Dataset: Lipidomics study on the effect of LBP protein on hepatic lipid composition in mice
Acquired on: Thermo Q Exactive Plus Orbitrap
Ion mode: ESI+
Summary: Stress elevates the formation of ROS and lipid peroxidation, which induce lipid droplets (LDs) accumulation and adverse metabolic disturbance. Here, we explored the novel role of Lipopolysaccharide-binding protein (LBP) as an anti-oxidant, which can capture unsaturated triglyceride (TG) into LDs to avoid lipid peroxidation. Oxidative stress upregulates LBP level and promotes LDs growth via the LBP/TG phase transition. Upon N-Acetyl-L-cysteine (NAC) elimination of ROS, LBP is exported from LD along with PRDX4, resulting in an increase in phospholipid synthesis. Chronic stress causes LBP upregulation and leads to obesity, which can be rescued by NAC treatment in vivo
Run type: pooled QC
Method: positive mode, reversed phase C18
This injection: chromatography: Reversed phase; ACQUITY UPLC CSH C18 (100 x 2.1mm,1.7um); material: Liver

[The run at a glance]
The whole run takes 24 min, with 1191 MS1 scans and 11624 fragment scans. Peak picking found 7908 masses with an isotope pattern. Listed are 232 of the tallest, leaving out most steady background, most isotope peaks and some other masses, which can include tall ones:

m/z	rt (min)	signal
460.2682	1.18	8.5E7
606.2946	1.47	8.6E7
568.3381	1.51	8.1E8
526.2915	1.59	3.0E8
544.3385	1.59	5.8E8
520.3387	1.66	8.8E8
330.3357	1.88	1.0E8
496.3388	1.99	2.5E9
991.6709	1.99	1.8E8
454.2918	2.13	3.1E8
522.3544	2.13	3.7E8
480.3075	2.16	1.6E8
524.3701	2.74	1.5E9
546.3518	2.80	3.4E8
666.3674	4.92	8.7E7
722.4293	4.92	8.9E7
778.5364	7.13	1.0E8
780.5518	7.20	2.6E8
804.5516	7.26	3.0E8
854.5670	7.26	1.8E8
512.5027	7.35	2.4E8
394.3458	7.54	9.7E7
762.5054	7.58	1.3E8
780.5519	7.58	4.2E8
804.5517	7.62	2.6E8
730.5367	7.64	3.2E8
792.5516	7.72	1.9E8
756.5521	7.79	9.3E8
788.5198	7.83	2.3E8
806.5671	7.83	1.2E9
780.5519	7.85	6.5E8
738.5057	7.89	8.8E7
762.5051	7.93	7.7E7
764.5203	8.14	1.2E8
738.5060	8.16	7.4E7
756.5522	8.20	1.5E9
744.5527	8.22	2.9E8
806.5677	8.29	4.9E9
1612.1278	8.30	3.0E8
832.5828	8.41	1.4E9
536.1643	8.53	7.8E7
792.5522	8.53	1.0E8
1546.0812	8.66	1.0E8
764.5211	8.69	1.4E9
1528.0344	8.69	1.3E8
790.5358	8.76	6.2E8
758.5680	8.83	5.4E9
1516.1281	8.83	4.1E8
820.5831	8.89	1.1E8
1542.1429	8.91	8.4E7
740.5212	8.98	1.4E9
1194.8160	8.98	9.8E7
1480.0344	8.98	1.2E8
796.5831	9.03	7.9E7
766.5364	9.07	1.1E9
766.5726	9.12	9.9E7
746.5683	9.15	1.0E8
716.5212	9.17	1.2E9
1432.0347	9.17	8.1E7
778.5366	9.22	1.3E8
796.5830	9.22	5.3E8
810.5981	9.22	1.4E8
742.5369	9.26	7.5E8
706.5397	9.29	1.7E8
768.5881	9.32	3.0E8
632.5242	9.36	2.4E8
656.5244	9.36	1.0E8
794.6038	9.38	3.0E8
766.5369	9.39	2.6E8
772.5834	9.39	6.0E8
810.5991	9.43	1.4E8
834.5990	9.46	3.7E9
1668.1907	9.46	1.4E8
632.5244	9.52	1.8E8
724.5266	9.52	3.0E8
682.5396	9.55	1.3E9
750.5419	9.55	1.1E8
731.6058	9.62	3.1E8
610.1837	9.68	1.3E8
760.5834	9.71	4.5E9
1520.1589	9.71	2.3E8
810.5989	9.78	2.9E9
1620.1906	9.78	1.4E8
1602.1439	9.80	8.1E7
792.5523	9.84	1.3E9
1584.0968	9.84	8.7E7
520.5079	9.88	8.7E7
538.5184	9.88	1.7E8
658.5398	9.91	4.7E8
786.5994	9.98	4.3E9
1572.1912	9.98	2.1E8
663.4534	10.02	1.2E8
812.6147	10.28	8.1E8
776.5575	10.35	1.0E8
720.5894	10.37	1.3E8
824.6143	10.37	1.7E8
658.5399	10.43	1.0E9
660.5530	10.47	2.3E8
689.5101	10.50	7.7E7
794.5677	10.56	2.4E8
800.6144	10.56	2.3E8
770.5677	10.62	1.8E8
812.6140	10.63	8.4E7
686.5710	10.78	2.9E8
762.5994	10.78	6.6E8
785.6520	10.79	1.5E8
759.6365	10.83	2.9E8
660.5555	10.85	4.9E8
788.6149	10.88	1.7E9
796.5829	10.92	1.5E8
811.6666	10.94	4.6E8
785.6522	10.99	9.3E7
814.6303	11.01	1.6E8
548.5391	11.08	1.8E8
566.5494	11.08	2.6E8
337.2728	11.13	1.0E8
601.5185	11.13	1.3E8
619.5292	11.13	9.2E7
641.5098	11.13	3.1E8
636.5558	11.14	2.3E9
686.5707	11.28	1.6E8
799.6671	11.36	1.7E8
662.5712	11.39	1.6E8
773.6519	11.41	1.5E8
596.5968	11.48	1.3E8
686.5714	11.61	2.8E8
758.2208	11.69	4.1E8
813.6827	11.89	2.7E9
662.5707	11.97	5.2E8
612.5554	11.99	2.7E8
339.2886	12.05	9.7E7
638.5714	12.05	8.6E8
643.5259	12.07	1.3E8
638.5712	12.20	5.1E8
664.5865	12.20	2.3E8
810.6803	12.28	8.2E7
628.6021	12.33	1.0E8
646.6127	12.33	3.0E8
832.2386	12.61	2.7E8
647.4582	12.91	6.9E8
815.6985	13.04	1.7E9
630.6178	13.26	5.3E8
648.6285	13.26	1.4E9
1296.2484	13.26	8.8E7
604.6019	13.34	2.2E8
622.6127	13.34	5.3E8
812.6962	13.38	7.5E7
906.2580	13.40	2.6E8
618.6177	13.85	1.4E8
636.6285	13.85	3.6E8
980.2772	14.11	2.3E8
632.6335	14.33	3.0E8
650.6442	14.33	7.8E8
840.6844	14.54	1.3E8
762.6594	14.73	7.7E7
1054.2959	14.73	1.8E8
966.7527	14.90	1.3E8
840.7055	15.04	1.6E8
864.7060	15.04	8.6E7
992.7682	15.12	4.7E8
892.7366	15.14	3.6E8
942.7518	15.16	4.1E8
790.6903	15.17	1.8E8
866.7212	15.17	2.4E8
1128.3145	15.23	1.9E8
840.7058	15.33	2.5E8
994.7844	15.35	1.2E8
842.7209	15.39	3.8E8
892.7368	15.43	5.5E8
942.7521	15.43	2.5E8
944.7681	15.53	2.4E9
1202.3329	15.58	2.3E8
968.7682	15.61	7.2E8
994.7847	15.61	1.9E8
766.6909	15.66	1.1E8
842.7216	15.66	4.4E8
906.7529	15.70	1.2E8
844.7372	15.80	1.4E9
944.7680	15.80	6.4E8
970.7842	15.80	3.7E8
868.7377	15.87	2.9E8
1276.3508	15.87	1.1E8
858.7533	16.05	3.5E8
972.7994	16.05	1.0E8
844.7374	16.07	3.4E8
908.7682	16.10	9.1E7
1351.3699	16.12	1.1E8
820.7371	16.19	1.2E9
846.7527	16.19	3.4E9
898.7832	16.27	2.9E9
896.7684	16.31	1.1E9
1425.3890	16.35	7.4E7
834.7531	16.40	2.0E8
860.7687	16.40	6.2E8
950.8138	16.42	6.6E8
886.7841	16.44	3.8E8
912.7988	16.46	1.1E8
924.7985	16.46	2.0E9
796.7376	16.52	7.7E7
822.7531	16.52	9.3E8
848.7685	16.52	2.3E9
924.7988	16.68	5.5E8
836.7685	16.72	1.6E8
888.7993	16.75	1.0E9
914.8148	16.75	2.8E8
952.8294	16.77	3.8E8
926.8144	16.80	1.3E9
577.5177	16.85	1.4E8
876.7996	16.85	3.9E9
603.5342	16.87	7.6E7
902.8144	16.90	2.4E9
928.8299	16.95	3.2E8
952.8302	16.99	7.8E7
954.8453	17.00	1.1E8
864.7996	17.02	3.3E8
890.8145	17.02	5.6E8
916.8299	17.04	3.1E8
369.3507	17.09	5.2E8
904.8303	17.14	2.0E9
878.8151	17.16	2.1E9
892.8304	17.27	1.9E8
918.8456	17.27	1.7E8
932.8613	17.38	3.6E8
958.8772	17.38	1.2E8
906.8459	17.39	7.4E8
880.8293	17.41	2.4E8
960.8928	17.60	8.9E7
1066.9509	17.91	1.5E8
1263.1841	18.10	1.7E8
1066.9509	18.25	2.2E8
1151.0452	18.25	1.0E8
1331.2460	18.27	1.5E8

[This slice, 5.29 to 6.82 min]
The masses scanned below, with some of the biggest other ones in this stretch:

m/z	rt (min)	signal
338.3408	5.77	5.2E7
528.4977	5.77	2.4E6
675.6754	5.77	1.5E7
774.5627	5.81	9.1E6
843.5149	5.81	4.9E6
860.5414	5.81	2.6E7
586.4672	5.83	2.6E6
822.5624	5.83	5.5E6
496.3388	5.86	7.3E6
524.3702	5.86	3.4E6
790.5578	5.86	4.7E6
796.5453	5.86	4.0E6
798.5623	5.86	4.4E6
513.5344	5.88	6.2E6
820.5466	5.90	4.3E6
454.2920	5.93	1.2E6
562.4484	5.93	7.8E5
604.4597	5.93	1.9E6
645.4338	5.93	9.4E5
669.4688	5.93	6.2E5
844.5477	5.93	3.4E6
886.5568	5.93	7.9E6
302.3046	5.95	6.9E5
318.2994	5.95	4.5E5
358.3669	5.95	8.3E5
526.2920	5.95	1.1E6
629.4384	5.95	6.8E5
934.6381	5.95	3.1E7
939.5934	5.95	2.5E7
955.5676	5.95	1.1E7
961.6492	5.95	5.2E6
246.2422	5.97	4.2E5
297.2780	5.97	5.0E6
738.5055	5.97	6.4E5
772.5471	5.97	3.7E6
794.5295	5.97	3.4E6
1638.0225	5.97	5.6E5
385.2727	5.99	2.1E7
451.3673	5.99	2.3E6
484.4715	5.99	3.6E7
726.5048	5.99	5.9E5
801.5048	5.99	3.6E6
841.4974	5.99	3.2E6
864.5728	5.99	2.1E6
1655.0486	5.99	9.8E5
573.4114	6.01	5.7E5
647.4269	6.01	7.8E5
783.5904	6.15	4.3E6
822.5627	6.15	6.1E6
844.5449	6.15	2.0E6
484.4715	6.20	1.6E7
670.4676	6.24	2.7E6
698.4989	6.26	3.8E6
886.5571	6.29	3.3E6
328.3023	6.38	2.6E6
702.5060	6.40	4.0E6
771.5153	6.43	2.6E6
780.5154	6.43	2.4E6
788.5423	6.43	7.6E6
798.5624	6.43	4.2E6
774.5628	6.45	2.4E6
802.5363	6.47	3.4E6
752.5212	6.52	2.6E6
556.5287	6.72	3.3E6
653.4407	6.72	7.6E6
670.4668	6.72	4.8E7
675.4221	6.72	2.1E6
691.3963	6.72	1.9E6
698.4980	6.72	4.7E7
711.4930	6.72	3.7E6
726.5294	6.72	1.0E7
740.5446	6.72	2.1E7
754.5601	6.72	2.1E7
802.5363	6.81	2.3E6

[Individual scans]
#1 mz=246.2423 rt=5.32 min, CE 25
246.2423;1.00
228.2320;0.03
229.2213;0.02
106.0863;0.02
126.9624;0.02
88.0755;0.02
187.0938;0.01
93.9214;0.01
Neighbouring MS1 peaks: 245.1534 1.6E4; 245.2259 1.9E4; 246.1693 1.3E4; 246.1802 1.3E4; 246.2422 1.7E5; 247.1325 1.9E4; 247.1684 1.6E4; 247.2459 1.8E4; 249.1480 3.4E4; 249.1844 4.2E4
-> Composition C14H32NO2+; not identified further.

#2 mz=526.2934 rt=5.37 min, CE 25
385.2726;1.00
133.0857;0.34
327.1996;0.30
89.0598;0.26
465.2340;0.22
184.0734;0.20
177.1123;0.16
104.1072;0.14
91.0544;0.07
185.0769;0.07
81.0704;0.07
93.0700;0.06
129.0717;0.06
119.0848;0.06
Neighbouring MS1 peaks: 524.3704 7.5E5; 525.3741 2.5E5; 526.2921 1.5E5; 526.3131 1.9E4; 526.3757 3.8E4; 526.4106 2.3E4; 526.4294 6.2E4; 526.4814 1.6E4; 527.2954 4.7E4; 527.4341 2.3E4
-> Composition C27H45NO7P+; not identified further. Class: Glycerophospholipids. The spectrum may be mixed.
Assigned peaks: 327.1996: C24H25N+• | 184.0734: C5H15NO4P+ | 119.0848: C9H11+ | 104.1072: C5H14NO+ | 93.0700: C7H9+ | 91.0544: C7H7+ | 81.0704: C6H9+

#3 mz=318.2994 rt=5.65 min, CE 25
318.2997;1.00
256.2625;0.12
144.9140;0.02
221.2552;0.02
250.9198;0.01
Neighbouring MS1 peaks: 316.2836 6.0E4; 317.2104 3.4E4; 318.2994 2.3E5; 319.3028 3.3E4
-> Ion formula probably C18H40NO3+.

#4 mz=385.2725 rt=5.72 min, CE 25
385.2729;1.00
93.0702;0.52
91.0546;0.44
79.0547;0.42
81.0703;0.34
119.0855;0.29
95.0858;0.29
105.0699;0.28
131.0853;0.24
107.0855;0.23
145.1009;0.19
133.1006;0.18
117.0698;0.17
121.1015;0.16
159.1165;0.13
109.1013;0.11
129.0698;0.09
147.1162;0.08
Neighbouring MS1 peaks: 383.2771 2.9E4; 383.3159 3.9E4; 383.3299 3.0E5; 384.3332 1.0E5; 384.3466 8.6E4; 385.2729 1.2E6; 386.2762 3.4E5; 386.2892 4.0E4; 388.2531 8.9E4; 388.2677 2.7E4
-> Composition C25H37O3+; not identified further.
Assigned peaks: 385.2729: C25H37O3+ precursor | 159.1165: C12H15+ | 147.1162: C11H15+ | 145.1009: C11H13+ | 133.1006: C10H13+ | 131.0853: C10H11+ | 129.0698: C10H9+ | 121.1015: C9H13+ | 119.0855: C9H11+ | 117.0698: C9H9+ | 109.1013: C8H13+ | 107.0855: C8H11+ | 105.0699: C8H9+ | 95.0858: C7H11+ | 93.0702: C7H9+ | 91.0546: C7H7+ | 81.0703: C6H9+ | 79.0547: C6H7+

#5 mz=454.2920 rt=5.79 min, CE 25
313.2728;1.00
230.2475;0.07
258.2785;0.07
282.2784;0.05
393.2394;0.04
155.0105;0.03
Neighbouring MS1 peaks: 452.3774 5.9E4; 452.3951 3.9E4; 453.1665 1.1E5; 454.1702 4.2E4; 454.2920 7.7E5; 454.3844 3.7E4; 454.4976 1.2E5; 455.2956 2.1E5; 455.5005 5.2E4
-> Level 3: LPE 16:0 | C21H44NO7P | [M+H]+. Branching and the place of the chain on the backbone are not determined.
Assigned peaks: 230.2475: C14H32NO+

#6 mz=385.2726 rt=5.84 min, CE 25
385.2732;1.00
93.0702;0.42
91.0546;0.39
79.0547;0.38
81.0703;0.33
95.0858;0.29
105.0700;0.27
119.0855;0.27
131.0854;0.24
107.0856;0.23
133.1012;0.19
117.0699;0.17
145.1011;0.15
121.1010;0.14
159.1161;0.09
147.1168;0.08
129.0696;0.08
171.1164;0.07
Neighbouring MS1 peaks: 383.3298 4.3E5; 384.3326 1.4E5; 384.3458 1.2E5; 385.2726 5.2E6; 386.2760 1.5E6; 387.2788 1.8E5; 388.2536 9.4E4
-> Composition C25H37O3+; not identified further.
Assigned peaks: 385.2732: C25H37O3+ precursor | 171.1164: C13H15+ | 147.1168: C11H15+ | 145.1011: C11H13+ | 133.1012: C10H13+ | 131.0854: C10H11+ | 129.0696: C10H9+ | 121.1010: C9H13+ | 119.0855: C9H11+ | 117.0699: C9H9+ | 107.0856: C8H11+ | 105.0700: C8H9+ | 95.0858: C7H11+ | 93.0702: C7H9+ | 91.0546: C7H7+ | 81.0703: C6H9+ | 79.0547: C6H7+

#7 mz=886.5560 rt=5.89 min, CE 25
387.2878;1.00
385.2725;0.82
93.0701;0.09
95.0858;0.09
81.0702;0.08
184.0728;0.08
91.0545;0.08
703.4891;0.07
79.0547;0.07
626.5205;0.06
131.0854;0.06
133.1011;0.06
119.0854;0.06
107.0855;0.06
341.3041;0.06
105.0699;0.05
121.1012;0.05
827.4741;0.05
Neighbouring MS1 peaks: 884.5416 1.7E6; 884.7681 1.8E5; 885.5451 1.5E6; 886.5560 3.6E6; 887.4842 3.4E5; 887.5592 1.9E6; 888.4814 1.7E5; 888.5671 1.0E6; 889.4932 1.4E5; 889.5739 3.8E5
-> Composition C50H81NO10P+; not identified further.

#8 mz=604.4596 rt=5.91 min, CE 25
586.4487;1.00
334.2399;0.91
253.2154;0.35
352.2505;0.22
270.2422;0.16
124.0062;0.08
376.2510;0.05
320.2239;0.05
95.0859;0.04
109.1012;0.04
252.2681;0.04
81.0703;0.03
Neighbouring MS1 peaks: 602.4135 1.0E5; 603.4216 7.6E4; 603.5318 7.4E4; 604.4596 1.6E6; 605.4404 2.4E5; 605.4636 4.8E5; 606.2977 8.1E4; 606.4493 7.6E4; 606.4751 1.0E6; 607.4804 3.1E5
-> Likely formula C33H65NO6S ([M+H]+, ion C33H66NO6S+).

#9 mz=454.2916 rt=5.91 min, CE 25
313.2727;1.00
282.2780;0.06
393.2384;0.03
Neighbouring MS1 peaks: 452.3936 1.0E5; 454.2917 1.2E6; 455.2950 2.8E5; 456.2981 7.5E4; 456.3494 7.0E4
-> Fragments are those of a lysophosphatidylethanolamine. Mass fits LPE 16:0, C21H44NO7P, as [M+H]+. The spectrum gives chain length, not branching or attachment site.

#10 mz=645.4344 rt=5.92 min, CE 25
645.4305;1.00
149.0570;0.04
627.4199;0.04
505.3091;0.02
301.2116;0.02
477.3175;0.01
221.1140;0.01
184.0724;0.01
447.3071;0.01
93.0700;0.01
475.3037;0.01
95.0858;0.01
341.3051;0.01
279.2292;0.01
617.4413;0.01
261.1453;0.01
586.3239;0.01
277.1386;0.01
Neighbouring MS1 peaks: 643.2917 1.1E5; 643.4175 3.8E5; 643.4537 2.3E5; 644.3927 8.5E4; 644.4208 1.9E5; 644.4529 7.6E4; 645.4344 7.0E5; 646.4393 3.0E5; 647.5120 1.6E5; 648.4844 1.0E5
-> Mass differences fit CO to 617.4413. By mass alone: 95.0858 C7H11+, 93.0700 C7H9+.

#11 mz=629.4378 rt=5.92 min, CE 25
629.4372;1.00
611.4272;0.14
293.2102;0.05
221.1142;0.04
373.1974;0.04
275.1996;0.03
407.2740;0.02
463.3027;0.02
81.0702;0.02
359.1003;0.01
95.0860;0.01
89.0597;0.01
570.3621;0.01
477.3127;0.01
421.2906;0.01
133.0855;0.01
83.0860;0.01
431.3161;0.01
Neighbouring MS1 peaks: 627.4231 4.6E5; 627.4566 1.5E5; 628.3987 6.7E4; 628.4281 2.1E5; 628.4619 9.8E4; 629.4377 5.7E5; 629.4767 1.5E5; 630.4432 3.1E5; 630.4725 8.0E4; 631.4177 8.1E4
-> By mass alone: 95.0860 C7H11+, 89.0597 C4H9O2+, 83.0860 C6H11+, 81.0702 C6H9+.

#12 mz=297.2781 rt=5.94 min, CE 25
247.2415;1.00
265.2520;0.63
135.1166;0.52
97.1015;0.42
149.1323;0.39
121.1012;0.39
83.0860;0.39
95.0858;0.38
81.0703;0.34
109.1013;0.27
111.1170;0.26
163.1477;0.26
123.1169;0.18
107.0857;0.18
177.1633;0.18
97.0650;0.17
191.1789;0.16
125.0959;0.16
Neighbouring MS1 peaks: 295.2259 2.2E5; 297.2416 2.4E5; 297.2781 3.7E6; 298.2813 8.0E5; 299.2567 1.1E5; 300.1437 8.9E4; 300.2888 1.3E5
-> Likely formula C19H36O2 ([M+H]+, ion C19H37O2+). Class: Fatty Acyls.
Assigned peaks: 265.2520: C18H33O+ (loss of CH4O) | 247.2415: C18H31+ | 163.1477: C12H19+ | 149.1323: C11H17+ | 135.1166: C10H15+ | 125.0959: C8H13O+ | 123.1169: C9H15+ | 121.1012: C9H13+ | 111.1170: C8H15+ | 109.1013: C8H13+ | 107.0857: C8H11+ | 97.1015: C7H13+ | 97.0650: C6H9O+ | 95.0858: C7H11+ | 83.0860: C6H11+ | 81.0703: C6H9+

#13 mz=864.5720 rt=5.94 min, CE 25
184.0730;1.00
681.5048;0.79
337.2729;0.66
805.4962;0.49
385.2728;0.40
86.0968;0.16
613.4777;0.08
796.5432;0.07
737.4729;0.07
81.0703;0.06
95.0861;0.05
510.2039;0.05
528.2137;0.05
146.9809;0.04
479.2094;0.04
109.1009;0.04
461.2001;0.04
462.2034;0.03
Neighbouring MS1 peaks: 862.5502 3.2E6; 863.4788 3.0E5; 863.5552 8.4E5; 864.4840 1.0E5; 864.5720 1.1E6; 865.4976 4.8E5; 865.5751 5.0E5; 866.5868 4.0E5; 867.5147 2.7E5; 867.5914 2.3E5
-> By mass alone: 86.0968 C5H12N+, 81.0703 C6H9+.

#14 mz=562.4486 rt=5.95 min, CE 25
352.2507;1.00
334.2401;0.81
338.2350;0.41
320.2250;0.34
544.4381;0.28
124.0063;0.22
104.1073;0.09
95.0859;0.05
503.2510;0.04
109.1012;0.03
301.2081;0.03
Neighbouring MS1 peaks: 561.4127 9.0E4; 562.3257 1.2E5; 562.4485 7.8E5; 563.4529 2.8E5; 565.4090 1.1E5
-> Likely formula C31H63NO5S ([M+H]+, ion C31H64NO5S+).

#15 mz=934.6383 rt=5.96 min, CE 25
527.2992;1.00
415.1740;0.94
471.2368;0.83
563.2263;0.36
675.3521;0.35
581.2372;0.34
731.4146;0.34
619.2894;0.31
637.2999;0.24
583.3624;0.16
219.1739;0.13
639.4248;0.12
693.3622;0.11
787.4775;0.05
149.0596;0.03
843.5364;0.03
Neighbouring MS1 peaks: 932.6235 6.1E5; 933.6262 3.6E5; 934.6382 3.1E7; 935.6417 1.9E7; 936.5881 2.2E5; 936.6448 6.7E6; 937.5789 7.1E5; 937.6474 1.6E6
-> Tentatively CC(C)(C)c1cc(CCC(=O)OCC(CO)(COC(=O)CCc2cc(C(C)(C)C)c(O)c(C(C)(C)C)c2)COC(=O)CCc2cc(C(C)(C)C)c(O)c(C(C)(C)C)c2)cc(C(C)(C)C)c1O (C56H84O10, [M+NH4]+).
Structure candidates for C56H84O10 [M+NH4]+, most likely first: CC(C)(C)c1cc(CCC(=O)OCC(CO)(COC(=O)CCc2cc(C(C)(C)C)c(O)c(C(C)(C)C)c2)COC(=O)CCc2cc(C(C)(C)C)c(O)c(C(C)(C)C)c2)cc(C(C)(C)C)c1O, p=0.70 | none of these, p=0.30
Assigned peaks: 693.3622: C40H53O10+ | 639.4248: C39H59O7+ | 637.2999: C36H45O10+ | 583.3624: C35H51O7+ | 581.2372: C32H37O10+ | 527.2992: C31H43O7+ | 471.2368: C27H35O7+ | 219.1739: C15H23O+

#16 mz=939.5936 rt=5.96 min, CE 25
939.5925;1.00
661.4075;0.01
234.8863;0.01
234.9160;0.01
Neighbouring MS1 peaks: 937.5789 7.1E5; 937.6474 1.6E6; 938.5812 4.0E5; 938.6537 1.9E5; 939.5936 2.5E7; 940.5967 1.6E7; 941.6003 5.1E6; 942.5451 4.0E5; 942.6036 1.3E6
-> Appears at about the same time as scan 15, and together they fit one molecule, C56H84O10, as [M+NH4]+ there and [M+Na]+ here. That would make the ion C56H84NaO10+.

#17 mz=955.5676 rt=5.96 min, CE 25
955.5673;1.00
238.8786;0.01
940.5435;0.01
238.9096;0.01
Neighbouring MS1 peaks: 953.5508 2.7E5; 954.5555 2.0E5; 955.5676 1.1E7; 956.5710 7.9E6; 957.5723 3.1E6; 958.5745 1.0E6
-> Comes out with scan 15, and together they fit one molecule, C56H84O10, as [M+NH4]+ there and [M+K]+ here. So this ion is probably C56H84KO10+.

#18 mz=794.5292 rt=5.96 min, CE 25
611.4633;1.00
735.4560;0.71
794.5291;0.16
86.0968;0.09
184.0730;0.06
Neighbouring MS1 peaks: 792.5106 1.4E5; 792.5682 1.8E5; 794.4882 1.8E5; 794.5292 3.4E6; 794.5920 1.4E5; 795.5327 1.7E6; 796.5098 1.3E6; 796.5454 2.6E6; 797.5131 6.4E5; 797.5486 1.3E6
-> Probably PC 34:3;O, C42H78NO9P, as [M+Na]+.
Assigned peaks: 794.5291: C42H78NNaO9P+ precursor | 735.4560: C39H69NaO9P+ (loss of C3H9N) | 86.0968: C5H12N+

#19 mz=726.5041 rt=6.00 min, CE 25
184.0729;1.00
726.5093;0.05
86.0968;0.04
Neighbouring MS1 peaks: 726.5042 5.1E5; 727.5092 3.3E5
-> Lipid: PC 32:4 (C40H72NO8P, [M+H]+). Only the total of carbons and double bonds is known.
Assigned peaks: 726.5093: C40H73NO8P+ precursor | 184.0729: C5H15NO4P+

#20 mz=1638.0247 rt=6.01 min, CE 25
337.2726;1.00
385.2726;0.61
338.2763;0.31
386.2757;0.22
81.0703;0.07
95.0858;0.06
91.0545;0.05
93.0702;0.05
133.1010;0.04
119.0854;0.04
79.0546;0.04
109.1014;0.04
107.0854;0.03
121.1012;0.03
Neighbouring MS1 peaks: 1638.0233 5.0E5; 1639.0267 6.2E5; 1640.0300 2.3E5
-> Ion formula probably C92H151O20P2+. This ion alone may not settle the call.

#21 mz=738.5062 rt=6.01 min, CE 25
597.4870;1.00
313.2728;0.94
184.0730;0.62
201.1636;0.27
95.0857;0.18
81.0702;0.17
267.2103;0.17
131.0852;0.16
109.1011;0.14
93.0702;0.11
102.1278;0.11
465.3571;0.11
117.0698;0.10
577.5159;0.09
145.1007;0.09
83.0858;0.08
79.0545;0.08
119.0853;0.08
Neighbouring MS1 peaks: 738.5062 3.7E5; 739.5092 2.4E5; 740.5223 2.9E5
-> Composition C41H73NO8P+; not identified further. Class: Glycerophospholipids.
Assigned peaks: 465.3571: C28H49O5+ | 267.2103: C20H27+ | 201.1636: C15H21+ | 184.0730: C5H15NO4P+ | 145.1007: C11H13+ | 131.0852: C10H11+ | 119.0853: C9H11+ | 117.0698: C9H9+ | 109.1011: C8H13+ | 102.1278: C6H16N+ | 95.0857: C7H11+ | 93.0702: C7H9+ | 83.0858: C6H11+ | 81.0702: C6H9+ | 79.0545: C6H7+

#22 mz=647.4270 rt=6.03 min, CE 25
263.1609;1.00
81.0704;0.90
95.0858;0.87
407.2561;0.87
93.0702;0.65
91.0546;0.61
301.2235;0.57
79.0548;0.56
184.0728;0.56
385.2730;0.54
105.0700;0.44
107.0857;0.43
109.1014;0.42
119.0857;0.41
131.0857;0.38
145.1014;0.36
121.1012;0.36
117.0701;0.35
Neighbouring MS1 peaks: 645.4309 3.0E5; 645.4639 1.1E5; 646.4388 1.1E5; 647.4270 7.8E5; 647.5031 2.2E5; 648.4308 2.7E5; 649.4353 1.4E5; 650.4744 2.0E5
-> By mass alone: 145.1014 C11H13+, 131.0857 C10H11+, 121.1012 C9H13+, 119.0857 C9H11+, 117.0701 C9H9+, 109.1014 C8H13+, 107.0857 C8H11+, 105.0700 C8H9+, 95.0858 C7H11+, 93.0702 C7H9+, 91.0546 C7H7+, 81.0704 C6H9+, 79.0548 C6H7+. Possible markers: 91.0546 (benzyl or tropylium). Ranked ion formulas (unconfirmed): C36H59N2O8+ 0.14.

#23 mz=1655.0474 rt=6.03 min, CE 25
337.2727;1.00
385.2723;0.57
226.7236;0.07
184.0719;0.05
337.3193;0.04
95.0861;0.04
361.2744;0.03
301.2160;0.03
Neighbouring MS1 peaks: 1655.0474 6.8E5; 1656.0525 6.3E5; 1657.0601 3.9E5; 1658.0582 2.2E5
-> Ion formula probably C92H154NO20P2+. This ion alone may not settle the call.

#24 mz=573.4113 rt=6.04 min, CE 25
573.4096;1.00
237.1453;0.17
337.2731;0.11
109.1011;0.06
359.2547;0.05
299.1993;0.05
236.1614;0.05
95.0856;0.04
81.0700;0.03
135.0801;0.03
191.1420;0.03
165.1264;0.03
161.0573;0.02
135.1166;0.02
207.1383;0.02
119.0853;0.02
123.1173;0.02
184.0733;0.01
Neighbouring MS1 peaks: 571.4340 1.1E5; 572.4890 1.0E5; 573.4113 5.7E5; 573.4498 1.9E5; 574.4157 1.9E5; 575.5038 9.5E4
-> By mass alone: 135.1166 C10H15+, 123.1173 C9H15+, 119.0853 C9H11+, 109.1011 C8H13+, 95.0856 C7H11+, 81.0700 C6H9+.

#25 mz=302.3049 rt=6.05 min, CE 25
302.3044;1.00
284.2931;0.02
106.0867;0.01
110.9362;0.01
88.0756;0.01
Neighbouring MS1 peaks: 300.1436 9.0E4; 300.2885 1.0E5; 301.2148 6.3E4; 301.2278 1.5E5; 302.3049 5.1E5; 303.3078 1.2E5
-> Likely formula C18H39NO2 ([M+H]+, ion C18H40NO2+).

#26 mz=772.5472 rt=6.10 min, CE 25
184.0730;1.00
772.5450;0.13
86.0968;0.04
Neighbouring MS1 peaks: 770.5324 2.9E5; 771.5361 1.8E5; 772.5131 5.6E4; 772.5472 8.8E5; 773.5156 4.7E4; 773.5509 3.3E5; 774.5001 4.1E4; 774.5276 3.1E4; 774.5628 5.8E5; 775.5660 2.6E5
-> Elutes with scan 18, and the two masses fit one molecule, C42H78NO9P, as [M+Na]+ there and [M+H]+ here. Probably PC 34:3;O, C42H78NO9P, as [M+H]+.
Assigned peaks: 772.5450: C42H79NO9P+ precursor | 184.0730: C5H15NO4P+

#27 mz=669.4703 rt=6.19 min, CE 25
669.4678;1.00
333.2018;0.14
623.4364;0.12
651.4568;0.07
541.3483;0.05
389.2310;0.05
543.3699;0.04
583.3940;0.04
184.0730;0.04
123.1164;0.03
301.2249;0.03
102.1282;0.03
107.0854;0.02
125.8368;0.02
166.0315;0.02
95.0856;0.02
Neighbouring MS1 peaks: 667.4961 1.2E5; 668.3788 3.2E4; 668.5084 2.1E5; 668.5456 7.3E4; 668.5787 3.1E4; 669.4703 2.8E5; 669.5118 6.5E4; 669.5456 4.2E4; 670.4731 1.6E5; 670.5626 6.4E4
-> By mass alone: 123.1164 C9H15+, 107.0854 C8H11+, 102.1282 C6H16N+, 95.0856 C7H11+.

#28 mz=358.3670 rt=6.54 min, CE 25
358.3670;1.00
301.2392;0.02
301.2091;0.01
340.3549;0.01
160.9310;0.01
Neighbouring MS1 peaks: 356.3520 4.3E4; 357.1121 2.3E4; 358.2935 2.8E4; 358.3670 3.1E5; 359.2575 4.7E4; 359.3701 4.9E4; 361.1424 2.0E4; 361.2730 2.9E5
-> Ion formula probably C22H48NO2+.

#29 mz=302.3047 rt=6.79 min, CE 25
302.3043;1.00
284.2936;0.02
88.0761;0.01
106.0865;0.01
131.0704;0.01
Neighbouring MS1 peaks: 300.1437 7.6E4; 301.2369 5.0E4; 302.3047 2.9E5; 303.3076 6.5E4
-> Likely formula C18H39NO2 ([M+H]+, ion C18H40NO2+).

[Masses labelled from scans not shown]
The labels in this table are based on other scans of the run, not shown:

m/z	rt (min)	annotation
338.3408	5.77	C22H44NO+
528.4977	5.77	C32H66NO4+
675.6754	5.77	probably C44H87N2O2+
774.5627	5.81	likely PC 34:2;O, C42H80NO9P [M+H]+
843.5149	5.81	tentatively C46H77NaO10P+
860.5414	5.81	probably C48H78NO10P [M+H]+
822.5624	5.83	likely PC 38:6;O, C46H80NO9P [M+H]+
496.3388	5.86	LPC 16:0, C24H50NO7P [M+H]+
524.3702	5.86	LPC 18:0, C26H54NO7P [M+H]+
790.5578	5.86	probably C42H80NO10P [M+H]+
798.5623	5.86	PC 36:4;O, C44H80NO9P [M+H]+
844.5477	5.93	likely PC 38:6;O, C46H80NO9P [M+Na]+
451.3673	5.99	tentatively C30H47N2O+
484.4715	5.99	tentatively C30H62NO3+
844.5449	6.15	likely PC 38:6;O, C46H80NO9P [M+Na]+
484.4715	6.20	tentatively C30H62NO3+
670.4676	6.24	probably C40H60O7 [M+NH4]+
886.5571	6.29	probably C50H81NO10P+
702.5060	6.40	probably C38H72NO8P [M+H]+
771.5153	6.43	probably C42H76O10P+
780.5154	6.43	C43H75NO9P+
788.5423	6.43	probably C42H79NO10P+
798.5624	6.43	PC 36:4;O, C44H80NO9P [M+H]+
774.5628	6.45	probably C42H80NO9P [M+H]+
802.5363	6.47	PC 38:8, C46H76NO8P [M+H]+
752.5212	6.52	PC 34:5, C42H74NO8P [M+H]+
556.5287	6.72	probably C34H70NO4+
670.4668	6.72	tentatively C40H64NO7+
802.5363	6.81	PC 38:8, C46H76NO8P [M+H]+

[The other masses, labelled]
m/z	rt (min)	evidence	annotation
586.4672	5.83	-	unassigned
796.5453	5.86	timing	probably [M+Na]+ of the molecule that gives 774.5627 (likely PC 34:2;O)
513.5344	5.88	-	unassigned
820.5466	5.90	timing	probably [M+Na]+ of the molecule that gives 798.5623 (PC 36:4;O)
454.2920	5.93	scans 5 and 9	LPE 16:0, C21H44NO7P [M+H]+
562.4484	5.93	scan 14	probably C31H63NO5S [M+H]+
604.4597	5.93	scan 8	probably C33H65NO6S [M+H]+
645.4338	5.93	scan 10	unassigned
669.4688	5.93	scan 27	unassigned
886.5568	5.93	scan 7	probably C50H81NO10P+
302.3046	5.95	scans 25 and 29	probably C18H39NO2 [M+H]+
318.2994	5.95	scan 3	tentatively C18H40NO3+
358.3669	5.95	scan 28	tentatively C22H48NO2+
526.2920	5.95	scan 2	C27H45NO7P+ (the spectrum may be mixed)
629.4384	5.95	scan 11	unassigned
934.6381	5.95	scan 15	tentatively CC(C)(C)c1cc(CCC(=O)OCC(CO)(COC(=O)CCc2cc(C(C)(C)C)c(O)c(C(C)(C)C)c2)COC(=O)CCc2cc(C(C)(C)C)c(O)c(C(C)(C)C)c2)cc(C(C)(C)C)c1O, C56H84O10 [M+NH4]+, usually a lab contaminant
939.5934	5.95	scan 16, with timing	probably [M+Na]+ of the molecule that gives 934.6381 (C56H84O10), usually a lab contaminant
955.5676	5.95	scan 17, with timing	probably [M+K]+ of the molecule that gives 934.6381 (C56H84O10), usually a lab contaminant
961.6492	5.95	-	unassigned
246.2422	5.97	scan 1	probably C14H32NO2+
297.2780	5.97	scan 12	probably C19H36O2 [M+H]+
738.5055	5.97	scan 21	C41H73NO8P+
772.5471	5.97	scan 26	likely PC 34:3;O, C42H78NO9P [M+H]+
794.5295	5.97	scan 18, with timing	probably [M+Na]+ of the molecule that gives 772.5471 (likely PC 34:3;O)
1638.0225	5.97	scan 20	tentatively C92H151O20P2+
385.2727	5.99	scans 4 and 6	C25H37O3+
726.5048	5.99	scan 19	PC 32:4, C40H72NO8P [M+H]+
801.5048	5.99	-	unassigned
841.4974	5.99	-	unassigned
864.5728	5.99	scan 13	unassigned
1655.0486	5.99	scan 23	tentatively C92H154NO20P2+
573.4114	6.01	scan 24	unassigned
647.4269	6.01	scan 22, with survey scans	probably an isotope peak of 645.4338
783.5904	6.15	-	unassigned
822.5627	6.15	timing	probably [M+H]+ of the molecule that gives 844.5449 (likely PC 38:6;O)
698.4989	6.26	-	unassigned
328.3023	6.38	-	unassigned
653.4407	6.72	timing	probably [M+H]+ of the molecule that gives 670.4668 (tentatively C40H60O7)
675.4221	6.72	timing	probably [M+Na]+ of the molecule that gives 670.4668 (tentatively C40H60O7)
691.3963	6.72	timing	probably [M+K]+ of the molecule that gives 670.4668 (tentatively C40H60O7)
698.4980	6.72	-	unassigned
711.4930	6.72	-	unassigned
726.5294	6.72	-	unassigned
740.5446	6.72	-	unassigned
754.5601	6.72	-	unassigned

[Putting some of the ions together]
- At 5.81 min, 2 masses probably come from one molecule, likely PC 34:2;O (C42H80NO9P): 774.5627 [M+H]+ and 796.5453 [M+Na]+.
- At 5.86 min, 2 masses probably come from one molecule, PC 36:4;O (C44H80NO9P): 798.5623 [M+H]+ and 820.5466 [M+Na]+.
- At 5.95 min, 3 masses probably come from one molecule, tentatively CC(C)(C)c1cc(CCC(=O)OCC(CO)(COC(=O)CCc2cc(C(C)(C)C)c(O)c(C(C)(C)C)c2)COC(=O)CCc2cc(C(C)(C)C)c(O)c(C(C)(C)C)c2)cc(C(C)(C)C)c1O (C56H84O10), usually a lab contaminant: 934.6381 [M+NH4]+, 939.5934 [M+Na]+ and 955.5676 [M+K]+.
- At 5.97 min, 2 masses probably come from one molecule, likely PC 34:3;O (C42H78NO9P): 772.5471 [M+H]+ and 794.5295 [M+Na]+.
- At 6.15 min, 2 masses probably come from one molecule, likely PC 38:6;O (C46H80NO9P): 844.5449 [M+Na]+ and 822.5627 [M+H]+.
- At 6.72 min, 4 masses probably come from one molecule, C40H60O7: 670.4668 [M+NH4]+, 653.4407 [M+H]+, 675.4221 [M+Na]+ and 691.3963 [M+K]+.